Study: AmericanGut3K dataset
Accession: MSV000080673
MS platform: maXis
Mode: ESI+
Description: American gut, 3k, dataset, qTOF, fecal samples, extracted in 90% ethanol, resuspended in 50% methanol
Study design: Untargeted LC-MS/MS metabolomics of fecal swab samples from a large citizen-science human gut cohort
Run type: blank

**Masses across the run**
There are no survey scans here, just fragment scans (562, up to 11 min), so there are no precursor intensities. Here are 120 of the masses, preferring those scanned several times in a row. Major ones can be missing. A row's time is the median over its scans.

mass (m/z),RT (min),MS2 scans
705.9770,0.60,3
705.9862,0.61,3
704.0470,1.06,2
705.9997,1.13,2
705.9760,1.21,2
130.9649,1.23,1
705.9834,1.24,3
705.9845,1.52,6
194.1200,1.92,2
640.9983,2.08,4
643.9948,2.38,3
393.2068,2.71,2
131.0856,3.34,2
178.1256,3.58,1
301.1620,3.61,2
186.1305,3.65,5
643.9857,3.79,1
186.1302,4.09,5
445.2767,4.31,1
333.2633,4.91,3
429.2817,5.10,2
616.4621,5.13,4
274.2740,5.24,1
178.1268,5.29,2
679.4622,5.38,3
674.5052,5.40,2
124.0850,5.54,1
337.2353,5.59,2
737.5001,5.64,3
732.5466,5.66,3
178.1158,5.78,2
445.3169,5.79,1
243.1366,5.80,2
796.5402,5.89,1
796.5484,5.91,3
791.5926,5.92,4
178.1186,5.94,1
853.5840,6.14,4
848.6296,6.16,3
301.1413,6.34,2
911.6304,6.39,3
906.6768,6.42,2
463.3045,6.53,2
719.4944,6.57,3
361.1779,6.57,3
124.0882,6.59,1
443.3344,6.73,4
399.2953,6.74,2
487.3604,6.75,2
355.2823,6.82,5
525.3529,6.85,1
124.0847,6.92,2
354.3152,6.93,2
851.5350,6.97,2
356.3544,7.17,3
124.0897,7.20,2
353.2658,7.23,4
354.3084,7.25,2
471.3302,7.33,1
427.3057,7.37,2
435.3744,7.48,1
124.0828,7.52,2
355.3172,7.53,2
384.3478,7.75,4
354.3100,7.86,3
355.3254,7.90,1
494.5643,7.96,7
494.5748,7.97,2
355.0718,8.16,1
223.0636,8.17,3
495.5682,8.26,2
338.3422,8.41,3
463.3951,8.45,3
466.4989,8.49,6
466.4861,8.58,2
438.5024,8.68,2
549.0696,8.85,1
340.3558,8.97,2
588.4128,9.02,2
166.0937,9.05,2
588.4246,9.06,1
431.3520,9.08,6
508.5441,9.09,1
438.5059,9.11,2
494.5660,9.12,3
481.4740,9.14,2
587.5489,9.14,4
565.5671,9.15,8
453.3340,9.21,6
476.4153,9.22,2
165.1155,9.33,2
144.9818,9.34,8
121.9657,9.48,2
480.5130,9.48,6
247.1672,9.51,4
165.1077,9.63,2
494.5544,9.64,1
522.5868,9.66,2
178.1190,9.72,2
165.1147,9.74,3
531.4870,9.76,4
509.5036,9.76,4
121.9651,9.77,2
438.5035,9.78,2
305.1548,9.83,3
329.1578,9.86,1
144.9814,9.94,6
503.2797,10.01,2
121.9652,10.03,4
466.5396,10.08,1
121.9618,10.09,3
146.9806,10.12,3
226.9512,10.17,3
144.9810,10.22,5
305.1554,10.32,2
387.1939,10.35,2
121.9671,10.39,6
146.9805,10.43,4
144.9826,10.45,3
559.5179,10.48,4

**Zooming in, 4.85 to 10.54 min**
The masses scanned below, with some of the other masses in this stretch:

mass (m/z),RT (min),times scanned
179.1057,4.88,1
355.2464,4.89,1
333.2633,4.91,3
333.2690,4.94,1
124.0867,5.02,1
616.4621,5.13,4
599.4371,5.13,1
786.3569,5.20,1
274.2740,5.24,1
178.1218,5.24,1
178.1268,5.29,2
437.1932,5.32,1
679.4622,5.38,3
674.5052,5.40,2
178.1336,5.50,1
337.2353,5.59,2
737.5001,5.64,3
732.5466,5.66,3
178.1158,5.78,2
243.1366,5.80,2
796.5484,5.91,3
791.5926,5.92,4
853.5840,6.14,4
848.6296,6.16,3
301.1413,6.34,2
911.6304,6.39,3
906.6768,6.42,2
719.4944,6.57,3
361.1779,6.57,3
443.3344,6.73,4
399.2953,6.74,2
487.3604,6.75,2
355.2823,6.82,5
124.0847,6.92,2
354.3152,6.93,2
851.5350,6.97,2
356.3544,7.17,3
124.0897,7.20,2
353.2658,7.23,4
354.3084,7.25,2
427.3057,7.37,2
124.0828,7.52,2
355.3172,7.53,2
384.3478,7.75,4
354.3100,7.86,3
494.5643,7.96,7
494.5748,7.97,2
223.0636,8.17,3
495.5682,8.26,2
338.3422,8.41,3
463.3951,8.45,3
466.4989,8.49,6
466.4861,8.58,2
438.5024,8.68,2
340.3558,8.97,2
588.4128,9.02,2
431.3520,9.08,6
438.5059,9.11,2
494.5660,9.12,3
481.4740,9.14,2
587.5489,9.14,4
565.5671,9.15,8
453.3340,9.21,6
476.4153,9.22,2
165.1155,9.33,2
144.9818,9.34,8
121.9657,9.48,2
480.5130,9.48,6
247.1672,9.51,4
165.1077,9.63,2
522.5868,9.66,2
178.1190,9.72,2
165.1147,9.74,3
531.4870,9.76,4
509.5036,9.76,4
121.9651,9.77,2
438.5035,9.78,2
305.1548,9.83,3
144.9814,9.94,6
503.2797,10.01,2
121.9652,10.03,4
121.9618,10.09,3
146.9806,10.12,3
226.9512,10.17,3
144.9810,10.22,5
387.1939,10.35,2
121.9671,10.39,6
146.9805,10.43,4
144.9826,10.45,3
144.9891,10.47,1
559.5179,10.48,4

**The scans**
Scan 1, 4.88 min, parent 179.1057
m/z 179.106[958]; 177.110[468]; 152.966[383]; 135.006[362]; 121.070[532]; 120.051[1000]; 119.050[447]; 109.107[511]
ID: Best ion formula, uncertain: C11H15O2+. This scan alone may not settle the call.

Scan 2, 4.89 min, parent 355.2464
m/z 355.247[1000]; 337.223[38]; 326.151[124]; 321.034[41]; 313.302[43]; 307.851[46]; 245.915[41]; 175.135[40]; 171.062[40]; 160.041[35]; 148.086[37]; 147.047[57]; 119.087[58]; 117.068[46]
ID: Best ion formula, uncertain: C18H36NaO5+. This ion alone may not settle the call.

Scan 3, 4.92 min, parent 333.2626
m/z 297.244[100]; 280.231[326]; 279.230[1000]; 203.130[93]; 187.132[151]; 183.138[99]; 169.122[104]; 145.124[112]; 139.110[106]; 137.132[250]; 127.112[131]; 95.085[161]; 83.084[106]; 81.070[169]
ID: Best ion formula, uncertain: C18H37O5+.
Ranked candidates for C18H36O5 [M+H]+:
  9,10,13-trihydroxystearic acid, CCCCCC(O)CCC(O)C(O)CCCCCCCC(=O)O 0.04
  9,10,12-trihydroxyoctadecanoic acid, CCCCCCC(O)CC(O)C(O)CCCCCCCC(=O)O 0.04
  Isophloionolic acid, O=C(O)CCCCCCCC(O)C(O)CCCCCCCCO 0.03
  other 0.89
Peak formulas, by exact mass:
  279.230 C18H31O2+
  187.132 C10H19O3+
  183.138 C11H19O2+
  169.122 C10H17O2+
  137.132 C10H17+
  127.112 C8H15O+
  95.085 C7H11+
  83.084 C6H11+
  81.070 C6H9+

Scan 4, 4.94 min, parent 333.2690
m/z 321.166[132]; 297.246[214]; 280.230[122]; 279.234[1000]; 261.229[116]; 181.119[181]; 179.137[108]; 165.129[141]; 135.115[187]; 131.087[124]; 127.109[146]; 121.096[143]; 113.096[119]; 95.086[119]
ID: Mass differences fit 2 H2O to 297.246. Small ions: 121.096 C4H13N2O2+, 95.086 C7H11+.

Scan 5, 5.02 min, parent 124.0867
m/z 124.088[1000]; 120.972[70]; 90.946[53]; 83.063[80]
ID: Best ion formula, uncertain: C6H10N3+.

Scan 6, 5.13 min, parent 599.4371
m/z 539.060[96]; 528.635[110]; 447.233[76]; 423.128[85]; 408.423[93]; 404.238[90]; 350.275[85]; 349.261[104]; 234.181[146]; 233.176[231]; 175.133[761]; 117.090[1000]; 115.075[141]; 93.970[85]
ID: Tentatively PPG (10), CC(O)COC(C)COC(C)COC(C)COC(C)COC(C)COC(C)COC(C)COC(C)COC(C)CO (C30H62O11, [M+H]+). Class: Organooxygen compounds.
Ranked candidates for C30H62O11 [M+H]+:
  PPG (10), CC(O)COC(C)COC(C)COC(C)COC(C)COC(C)COC(C)COC(C)COC(C)COC(C)CO 0.52
  CC(O)COC(C)COC(C)COC(C)COC(C)COCC(C)OCC(C)OCC(C)OCC(C)OCC(C)O 0.18
  other 0.30
Peak formulas, by exact mass:
  233.176 C12H25O4+
  175.133 C9H19O3+
  117.090 C6H13O2+
  115.075 C6H11O2+

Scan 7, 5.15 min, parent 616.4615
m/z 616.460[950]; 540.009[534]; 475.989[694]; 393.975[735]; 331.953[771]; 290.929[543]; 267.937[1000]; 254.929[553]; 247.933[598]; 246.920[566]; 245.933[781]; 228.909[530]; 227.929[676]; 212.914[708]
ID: Best ion formula, uncertain: C30H66NO11+. This scan alone may not settle the call. Much of the strong signal is not assigned to this ion.

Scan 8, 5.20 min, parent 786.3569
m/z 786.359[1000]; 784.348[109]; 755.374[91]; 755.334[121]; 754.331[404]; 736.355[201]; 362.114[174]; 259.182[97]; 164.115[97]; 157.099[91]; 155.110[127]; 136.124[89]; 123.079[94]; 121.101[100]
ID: Tentatively Rifaximin, COC1C=COC2(C)Oc3c(C)c(O)c4c(O)c(c5c(nc6cc(C)ccn65)c4c3C2=O)NC(=O)C(C)=CC=CC(C)C(O)C(C)C(O)C(C)C(OC(C)=O)C1C (C43H51N3O11, [M+H]+).

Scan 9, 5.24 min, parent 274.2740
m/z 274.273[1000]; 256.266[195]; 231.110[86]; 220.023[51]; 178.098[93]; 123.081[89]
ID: Composition C16H36NO2+; not identified further. This scan alone may not settle the call.

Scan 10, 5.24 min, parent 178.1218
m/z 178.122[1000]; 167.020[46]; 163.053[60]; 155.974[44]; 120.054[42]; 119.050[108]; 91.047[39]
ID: Composition C11H16NO+; not identified further. This scan alone may not settle the call.

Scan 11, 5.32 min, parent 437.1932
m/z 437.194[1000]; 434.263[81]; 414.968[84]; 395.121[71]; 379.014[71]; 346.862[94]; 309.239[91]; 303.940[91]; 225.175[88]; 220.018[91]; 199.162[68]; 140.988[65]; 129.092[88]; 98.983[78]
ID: Best ion formula, uncertain: C24H30NaO6+. This scan alone may not settle the call.

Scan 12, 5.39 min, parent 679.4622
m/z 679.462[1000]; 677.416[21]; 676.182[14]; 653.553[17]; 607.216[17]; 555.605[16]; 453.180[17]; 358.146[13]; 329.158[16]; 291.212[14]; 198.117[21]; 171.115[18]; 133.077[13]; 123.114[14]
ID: Best ion formula, uncertain: C33H68NaO12+. This ion alone may not settle the call.

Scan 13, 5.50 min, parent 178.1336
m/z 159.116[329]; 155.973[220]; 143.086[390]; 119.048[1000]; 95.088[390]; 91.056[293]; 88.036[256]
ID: Not annotated.

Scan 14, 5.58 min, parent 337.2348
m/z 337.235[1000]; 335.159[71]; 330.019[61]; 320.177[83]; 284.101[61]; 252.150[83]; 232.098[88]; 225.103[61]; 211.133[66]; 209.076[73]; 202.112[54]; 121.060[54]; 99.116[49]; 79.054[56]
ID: Best ion formula, uncertain: C20H33O4+. This scan alone may not settle the call.

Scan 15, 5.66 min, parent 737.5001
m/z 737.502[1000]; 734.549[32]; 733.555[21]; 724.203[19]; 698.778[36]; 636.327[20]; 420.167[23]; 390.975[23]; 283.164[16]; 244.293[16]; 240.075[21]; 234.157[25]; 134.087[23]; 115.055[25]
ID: Composition C36H74NaO13+; not identified further. This ion alone may not settle the call.

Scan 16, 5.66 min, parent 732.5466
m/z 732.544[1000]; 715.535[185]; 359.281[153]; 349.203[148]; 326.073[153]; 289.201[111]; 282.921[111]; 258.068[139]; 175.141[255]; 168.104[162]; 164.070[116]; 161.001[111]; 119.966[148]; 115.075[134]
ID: Best ion formula, uncertain: C36H78NO13+. This scan alone may not settle the call.

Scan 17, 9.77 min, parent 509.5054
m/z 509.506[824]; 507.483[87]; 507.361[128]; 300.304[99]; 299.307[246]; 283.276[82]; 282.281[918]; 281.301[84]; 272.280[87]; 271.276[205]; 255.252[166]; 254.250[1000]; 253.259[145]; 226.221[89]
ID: Best ion formula, uncertain: C32H65N2O2+. This scan alone may not settle the call.

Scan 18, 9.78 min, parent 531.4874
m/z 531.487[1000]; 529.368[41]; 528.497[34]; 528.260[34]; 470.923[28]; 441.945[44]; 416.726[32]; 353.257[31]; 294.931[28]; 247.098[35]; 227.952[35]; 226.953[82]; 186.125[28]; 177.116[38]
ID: Best ion formula, uncertain: C32H64N2NaO2+. This ion alone may not settle the call.

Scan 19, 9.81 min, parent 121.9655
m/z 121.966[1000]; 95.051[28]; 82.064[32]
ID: Likely inorganic or metal-containing ion. This scan alone may not settle the call.

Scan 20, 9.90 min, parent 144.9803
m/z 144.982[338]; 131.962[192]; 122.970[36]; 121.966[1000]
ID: Likely inorganic or metal-containing ion.

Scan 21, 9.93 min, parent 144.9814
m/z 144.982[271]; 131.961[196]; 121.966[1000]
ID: Likely inorganic or metal-containing ion.

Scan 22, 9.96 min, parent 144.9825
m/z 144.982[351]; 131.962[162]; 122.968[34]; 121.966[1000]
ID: Likely inorganic or metal-containing ion.

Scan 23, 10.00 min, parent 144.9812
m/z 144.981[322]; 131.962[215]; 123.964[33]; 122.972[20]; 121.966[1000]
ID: Likely inorganic or metal-containing ion.

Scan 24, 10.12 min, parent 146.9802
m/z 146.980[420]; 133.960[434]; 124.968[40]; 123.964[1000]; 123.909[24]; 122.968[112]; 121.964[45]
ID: Best ion formula, uncertain: C5H2N2NaS+. What was isolated is the M+2 isotope of that ion.

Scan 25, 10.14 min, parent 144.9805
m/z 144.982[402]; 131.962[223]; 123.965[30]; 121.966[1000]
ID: Likely inorganic or metal-containing ion.

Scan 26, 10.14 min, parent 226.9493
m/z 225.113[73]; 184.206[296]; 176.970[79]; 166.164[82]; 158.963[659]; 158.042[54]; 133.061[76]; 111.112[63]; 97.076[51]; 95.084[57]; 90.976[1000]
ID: Likely salt cluster ion. This scan alone may not settle the call.

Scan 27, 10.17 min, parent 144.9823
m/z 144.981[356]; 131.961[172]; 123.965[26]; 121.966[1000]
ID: Likely inorganic or metal-containing ion.

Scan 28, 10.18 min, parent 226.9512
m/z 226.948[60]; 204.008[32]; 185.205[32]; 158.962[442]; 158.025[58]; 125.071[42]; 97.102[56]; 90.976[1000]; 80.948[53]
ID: Likely salt cluster ion.

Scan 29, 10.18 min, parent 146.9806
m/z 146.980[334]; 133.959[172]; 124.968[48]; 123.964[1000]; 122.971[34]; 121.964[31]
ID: Likely inorganic or metal-containing ion.

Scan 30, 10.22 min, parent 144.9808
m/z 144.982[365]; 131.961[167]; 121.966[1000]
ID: Likely inorganic or metal-containing ion.

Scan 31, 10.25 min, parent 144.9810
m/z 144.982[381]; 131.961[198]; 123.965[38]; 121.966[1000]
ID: Likely inorganic or metal-containing ion.

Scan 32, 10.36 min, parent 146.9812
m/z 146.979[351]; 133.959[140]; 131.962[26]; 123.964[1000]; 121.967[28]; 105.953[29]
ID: Likely inorganic or metal-containing ion.

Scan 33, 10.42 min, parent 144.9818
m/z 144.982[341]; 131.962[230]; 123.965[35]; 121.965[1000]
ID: Likely inorganic or metal-containing ion.

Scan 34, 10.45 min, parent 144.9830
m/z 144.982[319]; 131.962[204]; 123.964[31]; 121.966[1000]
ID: Likely inorganic or metal-containing ion.

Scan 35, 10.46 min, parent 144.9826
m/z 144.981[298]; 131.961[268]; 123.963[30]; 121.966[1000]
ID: Likely inorganic or metal-containing ion.

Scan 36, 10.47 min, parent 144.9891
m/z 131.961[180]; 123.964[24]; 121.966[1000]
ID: Likely inorganic or metal-containing ion.

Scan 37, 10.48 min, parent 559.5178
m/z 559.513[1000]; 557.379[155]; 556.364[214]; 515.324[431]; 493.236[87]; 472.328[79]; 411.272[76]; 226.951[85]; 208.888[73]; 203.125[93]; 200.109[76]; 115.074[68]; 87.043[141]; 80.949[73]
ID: Best ion formula, uncertain: C34H68N2NaO2+. This ion alone may not settle the call.

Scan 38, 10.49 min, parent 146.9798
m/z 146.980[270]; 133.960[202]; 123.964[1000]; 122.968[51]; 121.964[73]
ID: Likely inorganic or metal-containing ion.

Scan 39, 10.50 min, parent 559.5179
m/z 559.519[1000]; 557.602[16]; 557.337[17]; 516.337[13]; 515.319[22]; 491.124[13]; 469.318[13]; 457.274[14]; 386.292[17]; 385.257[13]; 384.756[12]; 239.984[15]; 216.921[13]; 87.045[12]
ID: Best ion formula, uncertain: C34H68N2NaO2+. This ion alone may not settle the call.

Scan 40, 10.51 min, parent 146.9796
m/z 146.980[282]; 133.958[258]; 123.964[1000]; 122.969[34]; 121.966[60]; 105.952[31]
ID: Likely inorganic or metal-containing ion.

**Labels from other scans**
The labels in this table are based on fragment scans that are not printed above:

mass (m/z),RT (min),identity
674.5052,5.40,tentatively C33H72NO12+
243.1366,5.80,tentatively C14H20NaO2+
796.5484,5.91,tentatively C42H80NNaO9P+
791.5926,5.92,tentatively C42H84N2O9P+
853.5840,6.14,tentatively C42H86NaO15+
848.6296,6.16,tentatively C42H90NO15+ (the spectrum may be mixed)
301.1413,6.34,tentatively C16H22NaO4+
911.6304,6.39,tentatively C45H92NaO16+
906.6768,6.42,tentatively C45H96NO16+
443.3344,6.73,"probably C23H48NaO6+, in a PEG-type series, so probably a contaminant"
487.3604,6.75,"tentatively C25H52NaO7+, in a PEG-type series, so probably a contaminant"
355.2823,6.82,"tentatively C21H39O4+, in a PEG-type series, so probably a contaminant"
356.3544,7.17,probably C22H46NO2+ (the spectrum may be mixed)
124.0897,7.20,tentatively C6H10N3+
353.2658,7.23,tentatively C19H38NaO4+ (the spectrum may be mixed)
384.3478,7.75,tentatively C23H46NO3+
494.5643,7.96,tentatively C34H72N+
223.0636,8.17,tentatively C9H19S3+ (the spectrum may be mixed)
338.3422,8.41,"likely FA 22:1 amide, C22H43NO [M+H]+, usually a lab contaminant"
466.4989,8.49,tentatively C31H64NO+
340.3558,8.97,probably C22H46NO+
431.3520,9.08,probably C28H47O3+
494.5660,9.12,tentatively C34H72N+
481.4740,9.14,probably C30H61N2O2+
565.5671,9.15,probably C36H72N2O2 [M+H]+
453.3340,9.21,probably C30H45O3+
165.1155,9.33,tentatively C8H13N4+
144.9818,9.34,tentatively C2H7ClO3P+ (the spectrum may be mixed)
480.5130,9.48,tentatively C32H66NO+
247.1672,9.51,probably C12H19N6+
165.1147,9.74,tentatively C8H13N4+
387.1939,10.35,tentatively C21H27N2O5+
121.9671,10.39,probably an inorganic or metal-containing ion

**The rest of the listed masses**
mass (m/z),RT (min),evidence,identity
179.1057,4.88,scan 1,tentatively C11H15O2+
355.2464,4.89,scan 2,tentatively C18H36NaO5+
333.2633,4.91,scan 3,tentatively C18H37O5+
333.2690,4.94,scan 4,unassigned
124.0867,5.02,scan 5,tentatively C6H10N3+
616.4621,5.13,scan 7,tentatively C30H66NO11+ (the spectrum may be mixed)
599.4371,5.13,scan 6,"tentatively PPG (10), C30H62O11 [M+H]+, usually a lab contaminant"
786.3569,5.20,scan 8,"tentatively Rifaximin, C43H51N3O11 [M+H]+"
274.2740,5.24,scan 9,probably C16H36NO2+
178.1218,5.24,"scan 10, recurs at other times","probably C11H16NO+ (perhaps background, or a peak's tail)"
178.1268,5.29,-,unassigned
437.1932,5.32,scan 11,tentatively C24H30NaO6+
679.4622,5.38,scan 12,tentatively C33H68NaO12+
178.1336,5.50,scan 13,unassigned
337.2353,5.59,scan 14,tentatively C20H33O4+
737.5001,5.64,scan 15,probably C36H74NaO13+
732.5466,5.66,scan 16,tentatively C36H78NO13+
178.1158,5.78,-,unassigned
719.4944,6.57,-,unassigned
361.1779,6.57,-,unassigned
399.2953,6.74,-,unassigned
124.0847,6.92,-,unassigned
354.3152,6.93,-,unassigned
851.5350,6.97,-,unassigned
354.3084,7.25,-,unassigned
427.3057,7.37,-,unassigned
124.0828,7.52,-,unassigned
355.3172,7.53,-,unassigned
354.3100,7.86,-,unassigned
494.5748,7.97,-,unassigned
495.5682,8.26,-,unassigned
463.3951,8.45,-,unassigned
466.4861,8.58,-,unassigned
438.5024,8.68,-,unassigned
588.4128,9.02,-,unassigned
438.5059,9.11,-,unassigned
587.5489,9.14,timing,probably [M+Na]+ of the molecule that gives 565.5671 (C36H72N2O2)
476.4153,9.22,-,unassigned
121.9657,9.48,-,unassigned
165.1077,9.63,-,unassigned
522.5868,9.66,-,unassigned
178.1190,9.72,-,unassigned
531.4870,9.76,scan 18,tentatively C32H64N2NaO2+
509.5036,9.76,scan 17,tentatively C32H65N2O2+
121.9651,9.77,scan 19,probably an inorganic or metal-containing ion
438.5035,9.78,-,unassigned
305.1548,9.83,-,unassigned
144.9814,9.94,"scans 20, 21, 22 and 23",probably an inorganic or metal-containing ion
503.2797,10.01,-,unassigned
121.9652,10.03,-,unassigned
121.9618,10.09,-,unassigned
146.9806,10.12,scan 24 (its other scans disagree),perhaps an isotope peak of C5H2N2NaS+
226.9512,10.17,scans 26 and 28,probably a salt cluster ion
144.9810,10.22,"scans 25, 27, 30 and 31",probably an inorganic or metal-containing ion
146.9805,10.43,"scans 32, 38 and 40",probably an inorganic or metal-containing ion
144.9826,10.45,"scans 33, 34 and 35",probably an inorganic or metal-containing ion
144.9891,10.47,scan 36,probably an inorganic or metal-containing ion
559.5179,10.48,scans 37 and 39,tentatively C34H68N2NaO2+

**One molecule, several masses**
- At 9.15 min, 2 masses probably come from one molecule, C36H72N2O2: 565.5671 [M+H]+ and 587.5489 [M+Na]+.